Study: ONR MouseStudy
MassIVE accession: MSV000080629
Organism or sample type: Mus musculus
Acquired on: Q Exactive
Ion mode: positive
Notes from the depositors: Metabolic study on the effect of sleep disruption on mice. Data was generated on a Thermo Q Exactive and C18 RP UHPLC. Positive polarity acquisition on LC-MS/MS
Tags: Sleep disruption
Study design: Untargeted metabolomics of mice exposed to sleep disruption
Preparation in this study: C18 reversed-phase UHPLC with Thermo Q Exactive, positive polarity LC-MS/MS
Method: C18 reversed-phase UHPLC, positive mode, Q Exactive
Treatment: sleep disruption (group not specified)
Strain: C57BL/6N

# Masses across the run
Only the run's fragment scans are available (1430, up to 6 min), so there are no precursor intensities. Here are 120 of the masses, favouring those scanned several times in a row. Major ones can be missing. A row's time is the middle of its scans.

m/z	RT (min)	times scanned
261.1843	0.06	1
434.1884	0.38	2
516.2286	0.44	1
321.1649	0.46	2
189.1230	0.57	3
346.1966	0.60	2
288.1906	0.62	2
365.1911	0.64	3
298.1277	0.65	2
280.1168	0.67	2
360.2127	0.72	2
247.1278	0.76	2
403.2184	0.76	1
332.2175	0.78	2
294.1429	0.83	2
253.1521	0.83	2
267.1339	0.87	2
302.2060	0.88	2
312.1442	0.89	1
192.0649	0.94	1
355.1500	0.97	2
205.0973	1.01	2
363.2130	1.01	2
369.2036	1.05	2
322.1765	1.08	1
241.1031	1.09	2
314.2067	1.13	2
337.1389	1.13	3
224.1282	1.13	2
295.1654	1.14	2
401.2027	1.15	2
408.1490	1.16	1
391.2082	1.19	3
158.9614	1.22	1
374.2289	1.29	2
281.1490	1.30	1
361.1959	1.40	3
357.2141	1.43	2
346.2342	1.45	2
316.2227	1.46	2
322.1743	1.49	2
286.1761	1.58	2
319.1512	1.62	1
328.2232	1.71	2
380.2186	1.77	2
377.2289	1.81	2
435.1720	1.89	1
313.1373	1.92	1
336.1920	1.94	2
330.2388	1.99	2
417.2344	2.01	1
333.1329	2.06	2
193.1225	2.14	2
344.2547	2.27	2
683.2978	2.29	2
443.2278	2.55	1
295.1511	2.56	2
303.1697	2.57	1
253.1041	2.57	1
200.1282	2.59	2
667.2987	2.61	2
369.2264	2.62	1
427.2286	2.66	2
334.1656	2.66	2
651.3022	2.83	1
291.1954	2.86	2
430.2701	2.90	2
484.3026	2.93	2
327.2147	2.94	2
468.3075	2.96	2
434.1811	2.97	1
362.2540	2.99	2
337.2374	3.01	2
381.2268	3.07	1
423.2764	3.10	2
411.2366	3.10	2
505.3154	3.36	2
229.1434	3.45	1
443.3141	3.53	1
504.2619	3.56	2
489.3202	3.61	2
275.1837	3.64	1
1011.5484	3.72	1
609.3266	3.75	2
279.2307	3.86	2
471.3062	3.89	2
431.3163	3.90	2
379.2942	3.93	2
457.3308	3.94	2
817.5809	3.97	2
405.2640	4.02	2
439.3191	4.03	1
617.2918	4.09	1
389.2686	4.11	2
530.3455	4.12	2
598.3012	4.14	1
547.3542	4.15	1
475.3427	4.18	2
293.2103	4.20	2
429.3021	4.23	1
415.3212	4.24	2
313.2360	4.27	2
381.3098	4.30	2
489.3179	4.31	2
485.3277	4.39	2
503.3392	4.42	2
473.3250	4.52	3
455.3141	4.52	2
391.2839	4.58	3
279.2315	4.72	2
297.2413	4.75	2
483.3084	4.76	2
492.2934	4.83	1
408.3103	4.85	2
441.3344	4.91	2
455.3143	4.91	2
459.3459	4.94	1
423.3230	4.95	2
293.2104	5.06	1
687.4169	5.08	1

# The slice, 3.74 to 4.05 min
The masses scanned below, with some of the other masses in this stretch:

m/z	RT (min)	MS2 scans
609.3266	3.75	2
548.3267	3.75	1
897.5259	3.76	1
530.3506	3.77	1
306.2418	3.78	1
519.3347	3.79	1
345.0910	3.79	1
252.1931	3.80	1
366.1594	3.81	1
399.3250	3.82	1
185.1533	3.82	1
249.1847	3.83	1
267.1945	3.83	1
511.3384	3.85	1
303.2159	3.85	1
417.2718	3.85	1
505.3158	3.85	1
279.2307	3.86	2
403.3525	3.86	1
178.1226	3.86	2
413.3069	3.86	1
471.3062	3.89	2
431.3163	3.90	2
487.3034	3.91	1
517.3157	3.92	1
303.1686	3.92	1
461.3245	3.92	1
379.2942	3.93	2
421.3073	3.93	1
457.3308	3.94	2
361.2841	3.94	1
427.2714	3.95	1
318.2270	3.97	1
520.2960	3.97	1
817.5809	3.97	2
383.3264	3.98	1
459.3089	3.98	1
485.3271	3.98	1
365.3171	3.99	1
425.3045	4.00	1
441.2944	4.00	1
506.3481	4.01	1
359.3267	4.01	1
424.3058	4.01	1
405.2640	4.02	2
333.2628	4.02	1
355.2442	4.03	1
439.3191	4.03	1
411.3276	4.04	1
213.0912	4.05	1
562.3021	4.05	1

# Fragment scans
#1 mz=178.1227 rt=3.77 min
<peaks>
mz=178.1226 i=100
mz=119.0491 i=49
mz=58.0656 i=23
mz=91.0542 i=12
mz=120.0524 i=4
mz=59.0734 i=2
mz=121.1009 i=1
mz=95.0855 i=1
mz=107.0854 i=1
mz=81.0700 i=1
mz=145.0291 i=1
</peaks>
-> The ion is C11H16NO+. Likely class: Benzene and substituted derivatives.
Structure candidates for C11H16NO [M]+, most likely first: (3-formylphenyl)methyl-trimethylazanium, C[N+](C)(C)Cc1cccc(C=O)c1: 0.34; (2-formylphenyl)methyl-trimethylazanium, C[N+](C)(C)Cc1ccccc1C=O: 0.27; trimethyl(phenacyl)azanium, C[N+](C)(C)CC(=O)c1ccccc1: 0.16; (4-formylphenyl)methyl-trimethylazanium, C[N+](C)(C)Cc1ccc(C=O)cc1: 0.04; something else: 0.19
Fragment ions: 58.0656 C3H8N+; 91.0542 C7H7+ (loss of C4H9NO); 119.0491 C8H7O+ (loss of C3H9N); 178.1226 precursor

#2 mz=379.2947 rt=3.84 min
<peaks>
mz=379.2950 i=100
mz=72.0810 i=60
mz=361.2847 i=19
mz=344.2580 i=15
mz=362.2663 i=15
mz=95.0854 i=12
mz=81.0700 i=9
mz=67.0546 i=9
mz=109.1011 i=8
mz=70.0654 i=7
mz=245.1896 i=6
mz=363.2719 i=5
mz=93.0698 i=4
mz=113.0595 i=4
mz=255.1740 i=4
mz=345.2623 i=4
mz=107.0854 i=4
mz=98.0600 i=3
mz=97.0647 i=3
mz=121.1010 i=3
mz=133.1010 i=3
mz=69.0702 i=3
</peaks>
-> Likely formula C22H38N2O3 ([M+H]+, ion C22H39N2O3+).
Fragment ions: 67.0546 C5H7+; 69.0702 C5H9+; 70.0654 C4H8N+; 72.0810 C4H10N+; 81.0700 C6H9+; 93.0698 C7H9+; 95.0854 C7H11+; 97.0647 C6H9O+; 98.0600 C5H8NO+; 107.0854 C8H11+; 109.1011 C8H13+; 113.0595 C6H9O2+; 133.1010 C10H13+; 245.1896 C17H25O+; 344.2580 C22H34NO2+ (loss of H2O + NH3); 361.2847 C22H37N2O2+ (loss of H2O); 379.2950 precursor

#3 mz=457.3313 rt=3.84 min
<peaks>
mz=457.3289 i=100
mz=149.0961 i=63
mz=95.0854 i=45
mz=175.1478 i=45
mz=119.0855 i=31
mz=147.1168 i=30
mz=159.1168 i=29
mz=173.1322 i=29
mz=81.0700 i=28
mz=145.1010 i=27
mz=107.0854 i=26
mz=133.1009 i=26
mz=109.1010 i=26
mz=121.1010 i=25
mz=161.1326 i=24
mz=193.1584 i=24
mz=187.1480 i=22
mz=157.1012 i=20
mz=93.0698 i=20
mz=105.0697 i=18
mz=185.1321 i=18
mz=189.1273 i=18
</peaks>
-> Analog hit: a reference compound | CC1(C(=O)O)CCC2(C)CCC3(C)C(=C2C1)CC(=O)C1C2(C)CCC(=O)C(C)(C)C2CCC13C | [M+H]+ | delta -12.0000 | -C. That gives C29H44O4 ([M+H]+). The link is tentative.
Fragment ions: 81.0700 C6H9+; 93.0698 C7H9+; 95.0854 C7H11+; 105.0697 C8H9+; 107.0854 C8H11+; 109.1010 C8H13+; 119.0855 C9H11+; 133.1009 C10H13+; 145.1010 C11H13+; 147.1168 C11H15+; 149.0961 C10H13O+; 157.1012 C12H13+; 159.1168 C12H15+; 161.1326 C12H17+; 173.1322 C13H17+; 175.1478 C13H19+; 185.1321 C14H17+; 187.1480 C14H19+; 457.3289 precursor

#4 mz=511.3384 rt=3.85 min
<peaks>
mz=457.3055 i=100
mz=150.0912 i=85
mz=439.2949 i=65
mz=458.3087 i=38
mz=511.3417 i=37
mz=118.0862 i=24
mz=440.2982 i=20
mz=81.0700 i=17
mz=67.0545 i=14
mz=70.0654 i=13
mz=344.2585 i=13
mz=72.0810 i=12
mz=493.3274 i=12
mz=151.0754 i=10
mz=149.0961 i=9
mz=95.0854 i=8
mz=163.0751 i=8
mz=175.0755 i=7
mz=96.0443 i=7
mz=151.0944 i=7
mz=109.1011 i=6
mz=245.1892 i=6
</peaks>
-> Likely formula C27H46N2O7 ([M+H]+, ion C27H47N2O7+). This scan alone may not settle the call.
Fragment ions: 67.0545 C5H7+; 70.0654 C4H8N+; 72.0810 C4H10N+; 81.0700 C6H9+; 95.0854 C7H11+; 96.0443 C5H6NO+; 109.1011 C8H13+; 118.0862 C5H12NO2+; 149.0961 C10H13O+; 150.0912 C9H12NO+; 151.0754 C9H11O2+; 163.0751 C10H11O2+; 175.0755 C11H11O2+; 245.1892 C17H25O+; 344.2585 C22H34NO2+; 439.2949 C27H39N2O3+; 457.3055 C27H41N2O4+ (loss of 3 H2O); 493.3274 C27H45N2O6+ (loss of H2O); 511.3417 precursor

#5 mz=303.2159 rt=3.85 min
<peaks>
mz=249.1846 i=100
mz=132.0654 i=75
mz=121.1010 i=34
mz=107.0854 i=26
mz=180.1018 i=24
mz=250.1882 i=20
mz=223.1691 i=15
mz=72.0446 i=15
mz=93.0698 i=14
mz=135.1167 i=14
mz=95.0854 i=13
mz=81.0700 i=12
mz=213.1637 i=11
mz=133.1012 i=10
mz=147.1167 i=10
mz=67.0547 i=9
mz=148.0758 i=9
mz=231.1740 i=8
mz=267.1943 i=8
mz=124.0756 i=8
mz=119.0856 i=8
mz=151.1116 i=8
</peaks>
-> Likely formula C16H30O5 ([M+H]+, ion C16H31O5+). Likely class: Fatty Acyls. This scan alone may not settle the call.
Fragment ions: 67.0547 C5H7+; 81.0700 C6H9+; 93.0698 C7H9+; 95.0854 C7H11+; 107.0854 C8H11+; 119.0856 C9H11+; 133.1012 C10H13+; 135.1167 C10H15+; 147.1167 C11H15+; 151.1116 C10H15O+; 213.1637 C16H21+; 223.1691 C14H23O2+; 231.1740 C16H23O+; 249.1846 C16H25O2+ (loss of 3 H2O); 267.1943 C16H27O3+ (loss of 2 H2O)

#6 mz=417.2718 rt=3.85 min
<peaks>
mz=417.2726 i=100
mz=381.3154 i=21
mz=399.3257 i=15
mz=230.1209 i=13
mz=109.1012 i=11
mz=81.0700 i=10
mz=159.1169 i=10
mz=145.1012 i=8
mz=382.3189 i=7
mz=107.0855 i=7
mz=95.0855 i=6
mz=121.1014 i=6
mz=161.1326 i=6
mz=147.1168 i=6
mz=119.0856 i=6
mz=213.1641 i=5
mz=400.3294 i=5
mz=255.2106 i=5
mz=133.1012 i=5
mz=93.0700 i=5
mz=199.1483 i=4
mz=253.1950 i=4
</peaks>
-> Likely formula C22H38N2O4 ([M+Na]+, ion C22H38N2NaO4+). Another ion of the same compound would help confirm this.
Fragment ions: 81.0700 C6H9+; 93.0700 C7H9+; 95.0855 C7H11+; 107.0855 C8H11+; 109.1012 C8H13+; 119.0856 C9H11+; 133.1012 C10H13+; 145.1012 C11H13+; 147.1168 C11H15+; 159.1169 C12H15+; 161.1326 C12H17+; 199.1483 C15H19+; 213.1641 C16H21+; 253.1950 C19H25+; 255.2106 C19H27+; 417.2726 precursor

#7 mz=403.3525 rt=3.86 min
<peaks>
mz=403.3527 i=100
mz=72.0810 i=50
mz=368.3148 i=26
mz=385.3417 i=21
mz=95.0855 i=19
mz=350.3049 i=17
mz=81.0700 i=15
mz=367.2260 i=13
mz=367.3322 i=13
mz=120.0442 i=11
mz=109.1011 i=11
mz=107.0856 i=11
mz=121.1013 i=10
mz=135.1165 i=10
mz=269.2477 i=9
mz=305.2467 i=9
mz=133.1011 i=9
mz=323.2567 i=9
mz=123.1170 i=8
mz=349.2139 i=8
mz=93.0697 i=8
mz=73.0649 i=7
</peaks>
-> Likely formula C22H46N2O4 ([M+H]+, ion C22H47N2O4+).
Fragment ions: 72.0810 C4H10N+; 73.0649 C4H9O+; 81.0700 C6H9+; 93.0697 C7H9+; 95.0855 C7H11+; 107.0856 C8H11+; 109.1011 C8H13+; 120.0442 C7H6NO+; 123.1170 C9H15+; 133.1011 C10H13+; 135.1165 C10H15+; 269.2477 C17H33O2+; 350.3049 C22H40NO2+ (loss of 2 H2O + NH3); 367.3322 C22H43N2O2+ (loss of 2 H2O); 368.3148 C22H42NO3+ (loss of H2O + NH3); 385.3417 C22H45N2O3+ (loss of H2O); 403.3527 precursor

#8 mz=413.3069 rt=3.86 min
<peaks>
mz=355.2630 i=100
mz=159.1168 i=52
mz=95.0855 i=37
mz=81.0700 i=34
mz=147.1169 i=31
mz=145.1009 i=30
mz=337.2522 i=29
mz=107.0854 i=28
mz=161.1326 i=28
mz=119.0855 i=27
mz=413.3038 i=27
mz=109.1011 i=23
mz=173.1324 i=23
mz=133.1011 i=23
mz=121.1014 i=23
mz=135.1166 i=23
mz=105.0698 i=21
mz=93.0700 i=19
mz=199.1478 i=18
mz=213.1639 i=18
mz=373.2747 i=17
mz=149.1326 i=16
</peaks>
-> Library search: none. Formula: undetermined. Small ions: 173.1324 C13H17+, 161.1326 C12H17+, 159.1168 C12H15+, 149.1326 C11H17+, 147.1169 C11H15+, 145.1009 C11H13+, 135.1166 C10H15+, 133.1011 C10H13+, 119.0855 C9H11+, 109.1011 C8H13+, 107.0854 C8H11+, 105.0698 C8H9+, 95.0855 C7H11+, 93.0700 C7H9+, 81.0700 C6H9+.

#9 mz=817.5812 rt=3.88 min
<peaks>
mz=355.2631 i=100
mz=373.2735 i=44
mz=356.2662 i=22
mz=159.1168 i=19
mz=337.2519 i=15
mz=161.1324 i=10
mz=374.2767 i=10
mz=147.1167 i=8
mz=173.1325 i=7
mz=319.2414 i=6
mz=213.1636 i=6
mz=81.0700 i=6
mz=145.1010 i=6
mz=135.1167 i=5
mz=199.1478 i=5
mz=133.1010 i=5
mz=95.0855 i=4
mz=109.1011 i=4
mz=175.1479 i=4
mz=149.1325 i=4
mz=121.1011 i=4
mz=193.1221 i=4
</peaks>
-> The ion is C48H81O10+. Likely class: Steroids and steroid derivatives.
Fragment ions: 81.0700 C6H9+; 95.0855 C7H11+; 109.1011 C8H13+; 133.1010 C10H13+; 135.1167 C10H15+; 145.1010 C11H13+; 147.1167 C11H15+; 149.1325 C11H17+; 159.1168 C12H15+; 161.1324 C12H17+; 173.1325 C13H17+; 175.1479 C13H19+; 193.1221 C12H17O2+; 199.1478 C15H19+; 213.1636 C16H21+; 319.2414 C24H31+; 337.2519 C24H33O+; 355.2631 C24H35O2+; 373.2735 C24H37O3+

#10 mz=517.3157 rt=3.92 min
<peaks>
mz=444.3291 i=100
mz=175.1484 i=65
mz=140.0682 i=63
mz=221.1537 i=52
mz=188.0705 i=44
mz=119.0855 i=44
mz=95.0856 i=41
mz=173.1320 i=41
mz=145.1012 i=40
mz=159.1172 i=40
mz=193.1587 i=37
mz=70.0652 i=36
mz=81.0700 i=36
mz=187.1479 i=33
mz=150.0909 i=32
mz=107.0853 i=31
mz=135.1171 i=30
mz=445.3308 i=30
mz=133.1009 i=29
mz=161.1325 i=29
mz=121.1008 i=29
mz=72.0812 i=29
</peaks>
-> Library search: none. Formula: undetermined. Small ions: 173.1320 C13H17+, 161.1325 C12H17+, 159.1172 C12H15+, 145.1012 C11H13+, 135.1171 C10H15+, 133.1009 C10H13+, 119.0855 C9H11+, 107.0853 C8H11+, 95.0856 C7H11+, 81.0700 C6H9+, 72.0812 C4H10N+, 70.0652 C4H8N+. Commonly read as 70.0652 (proline immonium), though other structures fit.

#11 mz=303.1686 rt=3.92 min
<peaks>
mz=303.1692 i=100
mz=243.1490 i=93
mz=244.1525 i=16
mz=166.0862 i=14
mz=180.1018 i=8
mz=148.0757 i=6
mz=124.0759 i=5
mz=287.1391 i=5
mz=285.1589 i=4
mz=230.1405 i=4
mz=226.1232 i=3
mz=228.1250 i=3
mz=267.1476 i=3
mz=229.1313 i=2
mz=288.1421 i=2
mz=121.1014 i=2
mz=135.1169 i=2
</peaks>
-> Tentatively CCC1=C(C)C(=O)NC1=Cc1[nH]c(C)c(CCC(=O)O)c1C or a related isomer (C17H22N2O3, [M+H]+).
Structure candidates for C17H22N2O3 [M+H]+, most likely first: CCC1=C(C)C(=O)NC1=Cc1[nH]c(C)c(CCC(=O)O)c1C: 0.29; CCC1=C(CC)C(=Cc2[nH]cc(CCC(=O)O)c2C)NC1=O: 0.05; CCC1=C(C)C(=O)NC1=Cc1cc(C)c(CCCC(=O)O)[nH]1: 0.04; something else: 0.62
Fragment ions: 124.0759 C7H10NO+; 148.0757 C9H10NO+; 166.0862 C9H12NO2+; 180.1018 C10H14NO2+; 243.1490 C15H19N2O+ (loss of C2H4O2); 285.1589 C17H21N2O2+ (loss of H2O); 287.1391 C16H19N2O3+ (loss of CH4); 303.1692 precursor

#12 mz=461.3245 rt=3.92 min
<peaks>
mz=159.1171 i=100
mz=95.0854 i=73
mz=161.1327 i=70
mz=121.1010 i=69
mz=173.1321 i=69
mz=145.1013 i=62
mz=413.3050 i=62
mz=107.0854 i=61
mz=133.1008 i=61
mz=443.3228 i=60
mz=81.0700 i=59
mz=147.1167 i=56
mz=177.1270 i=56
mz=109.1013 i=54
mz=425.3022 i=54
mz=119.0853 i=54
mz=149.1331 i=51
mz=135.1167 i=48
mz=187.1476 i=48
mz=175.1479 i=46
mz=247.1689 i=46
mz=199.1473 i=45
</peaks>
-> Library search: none. Formula: undetermined. Neutral losses: 2 H2O to 425.3022. Small ions: 173.1321 C13H17+, 161.1327 C12H17+, 159.1171 C12H15+, 149.1331 C11H17+, 147.1167 C11H15+, 145.1013 C11H13+, 135.1167 C10H15+, 133.1008 C10H13+, 119.0853 C9H11+, 109.1013 C8H13+, 107.0854 C8H11+, 95.0854 C7H11+, 81.0700 C6H9+.

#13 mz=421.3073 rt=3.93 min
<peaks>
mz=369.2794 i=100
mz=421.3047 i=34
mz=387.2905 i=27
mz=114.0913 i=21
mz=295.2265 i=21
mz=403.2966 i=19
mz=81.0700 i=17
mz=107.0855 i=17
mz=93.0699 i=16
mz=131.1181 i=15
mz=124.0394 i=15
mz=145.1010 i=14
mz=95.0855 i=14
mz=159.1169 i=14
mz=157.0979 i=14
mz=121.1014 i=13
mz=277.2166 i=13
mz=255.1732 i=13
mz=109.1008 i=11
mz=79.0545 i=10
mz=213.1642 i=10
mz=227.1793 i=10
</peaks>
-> The ion is C27H42NaO2+. Another ion of the same compound would help confirm this.
Fragment ions: 79.0545 C6H7+; 81.0700 C6H9+; 93.0699 C7H9+; 95.0855 C7H11+; 107.0855 C8H11+; 109.1008 C8H13+; 145.1010 C11H13+; 159.1169 C12H15+; 213.1642 C16H21+; 227.1793 C17H23+; 277.2166 C18H29O2+; 369.2794 C25H37O2+ (loss of C2H5Na); 403.2966 C27H40NaO+ (loss of H2O); 421.3047 precursor

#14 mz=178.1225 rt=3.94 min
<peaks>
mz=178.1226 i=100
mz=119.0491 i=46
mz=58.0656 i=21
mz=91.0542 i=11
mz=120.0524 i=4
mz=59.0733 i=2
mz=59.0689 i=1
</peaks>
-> The ion is C11H16NO+. Likely class: Benzene and substituted derivatives.
Structure candidates for C11H16NO [M]+, most likely first: (3-formylphenyl)methyl-trimethylazanium, C[N+](C)(C)Cc1cccc(C=O)c1: 0.34; (2-formylphenyl)methyl-trimethylazanium, C[N+](C)(C)Cc1ccccc1C=O: 0.27; trimethyl(phenacyl)azanium, C[N+](C)(C)CC(=O)c1ccccc1: 0.16; (4-formylphenyl)methyl-trimethylazanium, C[N+](C)(C)Cc1ccc(C=O)cc1: 0.04; something else: 0.19
Fragment ions: 58.0656 C3H8N+; 91.0542 C7H7+ (loss of C4H9NO); 119.0491 C8H7O+ (loss of C3H9N); 178.1226 precursor

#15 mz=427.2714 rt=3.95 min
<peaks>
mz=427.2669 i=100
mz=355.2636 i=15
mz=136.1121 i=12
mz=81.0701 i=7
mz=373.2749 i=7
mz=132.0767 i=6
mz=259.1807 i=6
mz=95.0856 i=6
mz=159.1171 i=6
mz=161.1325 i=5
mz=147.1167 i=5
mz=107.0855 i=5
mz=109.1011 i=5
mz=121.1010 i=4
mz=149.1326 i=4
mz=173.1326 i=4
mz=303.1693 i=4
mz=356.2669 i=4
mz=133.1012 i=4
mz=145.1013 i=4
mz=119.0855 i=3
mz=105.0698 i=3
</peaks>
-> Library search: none. Ranked ion formulas (unconfirmed): C24H35N4O3+, score 0.24. Small ions: 173.1326 C13H17+, 161.1325 C12H17+, 159.1171 C12H15+, 149.1326 C11H17+, 147.1167 C11H15+, 145.1013 C11H13+, 136.1121 C9H14N+, 133.1012 C10H13+, 119.0855 C9H11+, 109.1011 C8H13+, 107.0855 C8H11+, 105.0698 C8H9+, 95.0856 C7H11+, 81.0701 C6H9+.

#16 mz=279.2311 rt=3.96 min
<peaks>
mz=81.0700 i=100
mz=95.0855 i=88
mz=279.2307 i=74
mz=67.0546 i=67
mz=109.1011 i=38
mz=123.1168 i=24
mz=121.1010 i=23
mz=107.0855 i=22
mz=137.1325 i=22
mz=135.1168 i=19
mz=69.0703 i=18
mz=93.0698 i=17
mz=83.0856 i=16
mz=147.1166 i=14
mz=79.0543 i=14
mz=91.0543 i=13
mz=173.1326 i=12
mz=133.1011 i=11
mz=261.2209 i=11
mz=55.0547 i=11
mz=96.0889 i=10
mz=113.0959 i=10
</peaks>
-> The ion is C18H31O2+.
Fragment ions: 55.0547 C4H7+; 67.0546 C5H7+; 69.0703 C5H9+; 79.0543 C6H7+; 81.0700 C6H9+; 83.0856 C6H11+; 91.0543 C7H7+; 93.0698 C7H9+; 95.0855 C7H11+; 107.0855 C8H11+; 109.1011 C8H13+; 113.0959 C7H13O+; 123.1168 C9H15+; 133.1011 C10H13+; 135.1168 C10H15+; 137.1325 C10H17+; 147.1166 C11H15+; 261.2209 C18H29O+ (loss of H2O); 279.2307 precursor

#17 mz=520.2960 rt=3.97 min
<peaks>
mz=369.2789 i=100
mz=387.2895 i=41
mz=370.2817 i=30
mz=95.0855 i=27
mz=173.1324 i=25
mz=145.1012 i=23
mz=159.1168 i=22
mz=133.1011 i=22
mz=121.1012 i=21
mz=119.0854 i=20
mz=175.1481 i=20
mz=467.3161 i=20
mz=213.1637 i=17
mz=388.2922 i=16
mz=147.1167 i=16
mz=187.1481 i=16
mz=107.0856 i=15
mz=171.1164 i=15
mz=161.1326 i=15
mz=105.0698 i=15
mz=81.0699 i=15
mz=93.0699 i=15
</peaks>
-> Likely formula C25H42O8S ([M+NH4]+, ion C25H46NO8S+). Likely class: Steroids and steroid derivatives. This scan alone may not settle the call.
Fragment ions: 81.0699 C6H9+; 93.0699 C7H9+; 95.0855 C7H11+; 105.0698 C8H9+; 107.0856 C8H11+; 119.0854 C9H11+; 133.1011 C10H13+; 145.1012 C11H13+; 147.1167 C11H15+; 159.1168 C12H15+; 161.1326 C12H17+; 171.1164 C13H15+; 173.1324 C13H17+; 175.1481 C13H19+; 187.1481 C14H19+; 213.1637 C16H21+

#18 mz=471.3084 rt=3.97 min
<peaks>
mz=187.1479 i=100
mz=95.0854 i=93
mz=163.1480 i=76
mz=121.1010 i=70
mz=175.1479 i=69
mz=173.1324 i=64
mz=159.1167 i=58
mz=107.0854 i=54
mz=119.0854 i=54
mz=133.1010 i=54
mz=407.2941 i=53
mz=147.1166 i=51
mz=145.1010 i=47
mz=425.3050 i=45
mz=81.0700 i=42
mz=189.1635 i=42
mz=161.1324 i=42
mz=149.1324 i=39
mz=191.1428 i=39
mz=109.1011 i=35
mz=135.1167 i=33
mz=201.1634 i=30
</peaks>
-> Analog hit: Arjungenin | CC1(C)CCC2(C(=O)O)CCC3(C)C(=CCC4C5(C)CC(O)C(O)C(C)(CO)C5CCC43C)C2C1O | [M+H-H2O]+ | delta -16.0313 | -CH4. That gives C29H43O5+. The scaffold is a hypothesis.
Fragment ions: 95.0854 C7H11+; 107.0854 C8H11+; 109.1011 C8H13+; 119.0854 C9H11+; 133.1010 C10H13+; 135.1167 C10H15+; 145.1010 C11H13+; 147.1166 C11H15+; 159.1167 C12H15+; 161.1324 C12H17+; 163.1480 C12H19+; 173.1324 C13H17+; 175.1479 C13H19+; 187.1479 C14H19+; 189.1635 C14H21+; 191.1428 C13H19O+; 201.1634 C15H21+; 425.3050 C28H41O3+ (loss of CH2O2)

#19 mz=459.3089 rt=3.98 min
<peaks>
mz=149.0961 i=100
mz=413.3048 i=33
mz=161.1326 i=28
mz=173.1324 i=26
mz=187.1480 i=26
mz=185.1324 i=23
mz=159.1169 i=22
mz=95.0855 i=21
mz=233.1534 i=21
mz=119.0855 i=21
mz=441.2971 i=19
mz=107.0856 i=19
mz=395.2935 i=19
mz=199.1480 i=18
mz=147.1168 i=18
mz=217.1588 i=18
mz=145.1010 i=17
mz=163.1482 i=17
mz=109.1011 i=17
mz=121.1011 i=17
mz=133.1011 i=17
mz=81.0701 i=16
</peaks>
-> The ion is C28H43O5+. This scan alone may not settle the call.
Fragment ions: 81.0701 C6H9+; 95.0855 C7H11+; 107.0856 C8H11+; 109.1011 C8H13+; 119.0855 C9H11+; 133.1011 C10H13+; 145.1010 C11H13+; 147.1168 C11H15+; 149.0961 C10H13O+; 159.1169 C12H15+; 161.1326 C12H17+; 163.1482 C12H19+; 173.1324 C13H17+; 185.1324 C14H17+; 187.1480 C14H19+; 199.1480 C15H19+; 217.1588 C15H21O+; 233.1534 C15H21O2+; 395.2935 C27H39O2+ (loss of CH2O2 + H2O); 413.3048 C27H41O3+ (loss of CH2O2); 441.2971 C28H41O4+ (loss of H2O)

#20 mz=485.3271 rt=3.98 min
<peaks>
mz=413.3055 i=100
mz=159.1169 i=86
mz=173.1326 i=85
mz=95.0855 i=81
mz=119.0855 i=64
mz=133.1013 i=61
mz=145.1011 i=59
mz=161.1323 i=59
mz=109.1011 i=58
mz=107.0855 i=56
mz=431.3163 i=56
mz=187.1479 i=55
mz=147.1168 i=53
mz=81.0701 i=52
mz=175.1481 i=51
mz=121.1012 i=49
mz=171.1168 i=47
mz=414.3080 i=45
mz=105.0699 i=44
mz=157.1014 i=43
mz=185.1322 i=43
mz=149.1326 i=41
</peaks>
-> Likely formula C30H44O5 ([M+H]+, ion C30H45O5+).
Fragment ions: 81.0701 C6H9+; 95.0855 C7H11+; 105.0699 C8H9+; 107.0855 C8H11+; 109.1011 C8H13+; 119.0855 C9H11+; 133.1013 C10H13+; 145.1011 C11H13+; 147.1168 C11H15+; 149.1326 C11H17+; 157.1014 C12H13+; 159.1169 C12H15+; 161.1323 C12H17+; 171.1168 C13H15+; 173.1326 C13H17+; 175.1481 C13H19+; 185.1322 C14H17+; 187.1479 C14H19+; 413.3055 C27H41O3+ (loss of C3H4O2); 431.3163 C27H43O4+ (loss of C3H2O)

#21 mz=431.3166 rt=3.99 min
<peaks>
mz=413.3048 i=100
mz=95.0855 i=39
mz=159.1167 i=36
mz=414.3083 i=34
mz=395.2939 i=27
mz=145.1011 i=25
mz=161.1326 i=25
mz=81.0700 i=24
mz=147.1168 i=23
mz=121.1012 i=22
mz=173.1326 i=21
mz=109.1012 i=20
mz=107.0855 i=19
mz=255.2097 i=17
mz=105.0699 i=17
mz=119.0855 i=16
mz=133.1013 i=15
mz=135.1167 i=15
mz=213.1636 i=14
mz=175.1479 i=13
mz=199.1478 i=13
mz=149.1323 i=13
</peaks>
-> The ion is C27H43O4+. Likely class: Steroids and steroid derivatives.
Fragment ions: 81.0700 C6H9+; 95.0855 C7H11+; 105.0699 C8H9+; 107.0855 C8H11+; 109.1012 C8H13+; 119.0855 C9H11+; 133.1013 C10H13+; 135.1167 C10H15+; 145.1011 C11H13+; 147.1168 C11H15+; 149.1323 C11H17+; 159.1167 C12H15+; 161.1326 C12H17+; 173.1326 C13H17+; 175.1479 C13H19+; 199.1478 C15H19+; 213.1636 C16H21+; 255.2097 C19H27+; 395.2939 C27H39O2+ (loss of 2 H2O); 413.3048 C27H41O3+ (loss of H2O)

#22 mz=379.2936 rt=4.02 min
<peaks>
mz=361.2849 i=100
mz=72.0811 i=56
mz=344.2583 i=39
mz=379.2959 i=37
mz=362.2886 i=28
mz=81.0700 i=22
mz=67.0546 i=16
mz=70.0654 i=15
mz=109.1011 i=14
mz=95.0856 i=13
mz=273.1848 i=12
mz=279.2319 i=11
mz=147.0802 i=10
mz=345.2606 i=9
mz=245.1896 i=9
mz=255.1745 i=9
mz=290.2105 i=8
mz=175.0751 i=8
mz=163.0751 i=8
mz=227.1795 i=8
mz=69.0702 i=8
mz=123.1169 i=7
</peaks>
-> Likely formula C22H38N2O3 ([M+H]+, ion C22H39N2O3+).
Fragment ions: 67.0546 C5H7+; 69.0702 C5H9+; 70.0654 C4H8N+; 72.0811 C4H10N+; 81.0700 C6H9+; 95.0856 C7H11+; 109.1011 C8H13+; 123.1169 C9H15+; 147.0802 C10H11O+; 163.0751 C10H11O2+; 175.0751 C11H11O2+; 245.1896 C17H25O+; 279.2319 C18H31O2+; 290.2105 C18H28NO2+ (loss of C4H11NO); 344.2583 C22H34NO2+ (loss of H2O + NH3); 361.2849 C22H37N2O2+ (loss of H2O); 379.2959 precursor

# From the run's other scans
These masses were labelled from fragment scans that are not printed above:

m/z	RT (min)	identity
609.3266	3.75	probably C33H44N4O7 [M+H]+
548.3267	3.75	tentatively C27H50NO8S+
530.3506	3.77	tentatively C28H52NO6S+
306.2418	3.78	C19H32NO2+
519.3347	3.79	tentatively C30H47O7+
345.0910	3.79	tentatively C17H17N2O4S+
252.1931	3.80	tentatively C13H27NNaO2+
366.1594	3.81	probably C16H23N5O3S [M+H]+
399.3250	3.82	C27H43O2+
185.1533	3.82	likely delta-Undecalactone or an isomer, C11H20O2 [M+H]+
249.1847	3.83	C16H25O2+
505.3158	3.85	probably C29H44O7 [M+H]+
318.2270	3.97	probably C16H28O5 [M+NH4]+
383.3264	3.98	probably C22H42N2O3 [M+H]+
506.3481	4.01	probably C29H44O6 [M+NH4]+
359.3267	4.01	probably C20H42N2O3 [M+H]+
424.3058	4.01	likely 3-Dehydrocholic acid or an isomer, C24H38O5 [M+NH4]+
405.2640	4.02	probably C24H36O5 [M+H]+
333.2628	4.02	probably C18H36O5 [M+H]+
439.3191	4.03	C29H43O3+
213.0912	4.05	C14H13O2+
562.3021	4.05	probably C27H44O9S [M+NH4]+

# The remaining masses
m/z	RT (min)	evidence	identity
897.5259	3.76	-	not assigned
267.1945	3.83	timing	probably [M+H-2H2O]+ of the molecule that gives 303.2159 (C16H30O5)
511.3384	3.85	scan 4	probably C27H46N2O7 [M+H]+
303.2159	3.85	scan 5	probably C16H30O5 [M+H]+
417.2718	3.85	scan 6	probably C22H38N2O4 [M+Na]+
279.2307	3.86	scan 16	C18H31O2+
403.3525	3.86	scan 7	probably C22H46N2O4 [M+H]+
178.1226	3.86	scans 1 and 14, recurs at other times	C11H16NO+ (perhaps background, or a peak's tail)
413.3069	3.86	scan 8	not assigned
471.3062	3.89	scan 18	C29H43O5+
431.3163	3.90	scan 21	C27H43O4+
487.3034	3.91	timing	probably [M+H-H2O]+ of the molecule that gives 505.3158 (C29H44O7)
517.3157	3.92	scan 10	not assigned
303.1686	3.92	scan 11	tentatively CCC1=C(C)C(=O)NC1=Cc1[nH]c(C)c(CCC(=O)O)c1C or an isomer, C17H22N2O3 [M+H]+
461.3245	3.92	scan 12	not assigned
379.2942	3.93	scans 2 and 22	probably C22H38N2O3 [M+H]+
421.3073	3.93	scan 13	probably C27H42NaO2+
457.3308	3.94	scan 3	probably C29H44O4 [M+H]+
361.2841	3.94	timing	probably [M+H-H2O]+ of the molecule that gives 379.2942 (C22H38N2O3)
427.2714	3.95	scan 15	not assigned
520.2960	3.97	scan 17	probably C25H42O8S [M+NH4]+
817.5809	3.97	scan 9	C48H81O10+
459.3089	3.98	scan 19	probably C28H43O5+
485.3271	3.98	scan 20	probably C30H44O5 [M+H]+
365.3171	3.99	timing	probably [M+H-H2O]+ of the molecule that gives 383.3264 (C22H42N2O3)
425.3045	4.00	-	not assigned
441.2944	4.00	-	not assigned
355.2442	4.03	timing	probably [M+Na]+ of the molecule that gives 333.2628 (C18H36O5)
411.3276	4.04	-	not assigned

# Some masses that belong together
- At 3.85 min, 2 masses probably come from one molecule, C16H30O5: 303.2159 [M+H]+ and 267.1945 [M+H-2H2O]+.
- At 3.85 min, 2 masses probably come from one molecule, C29H44O7: 505.3158 [M+H]+ and 487.3034 [M+H-H2O]+.
- At 3.93 min, 2 masses probably come from one molecule, C22H38N2O3: 379.2942 [M+H]+ and 361.2841 [M+H-H2O]+.
- At 3.98 min, 2 masses probably come from one molecule, C22H42N2O3: 383.3264 [M+H]+ and 365.3171 [M+H-H2O]+.
- At 4.02 min, 2 masses probably come from one molecule, C18H36O5: 333.2628 [M+H]+ and 355.2442 [M+Na]+.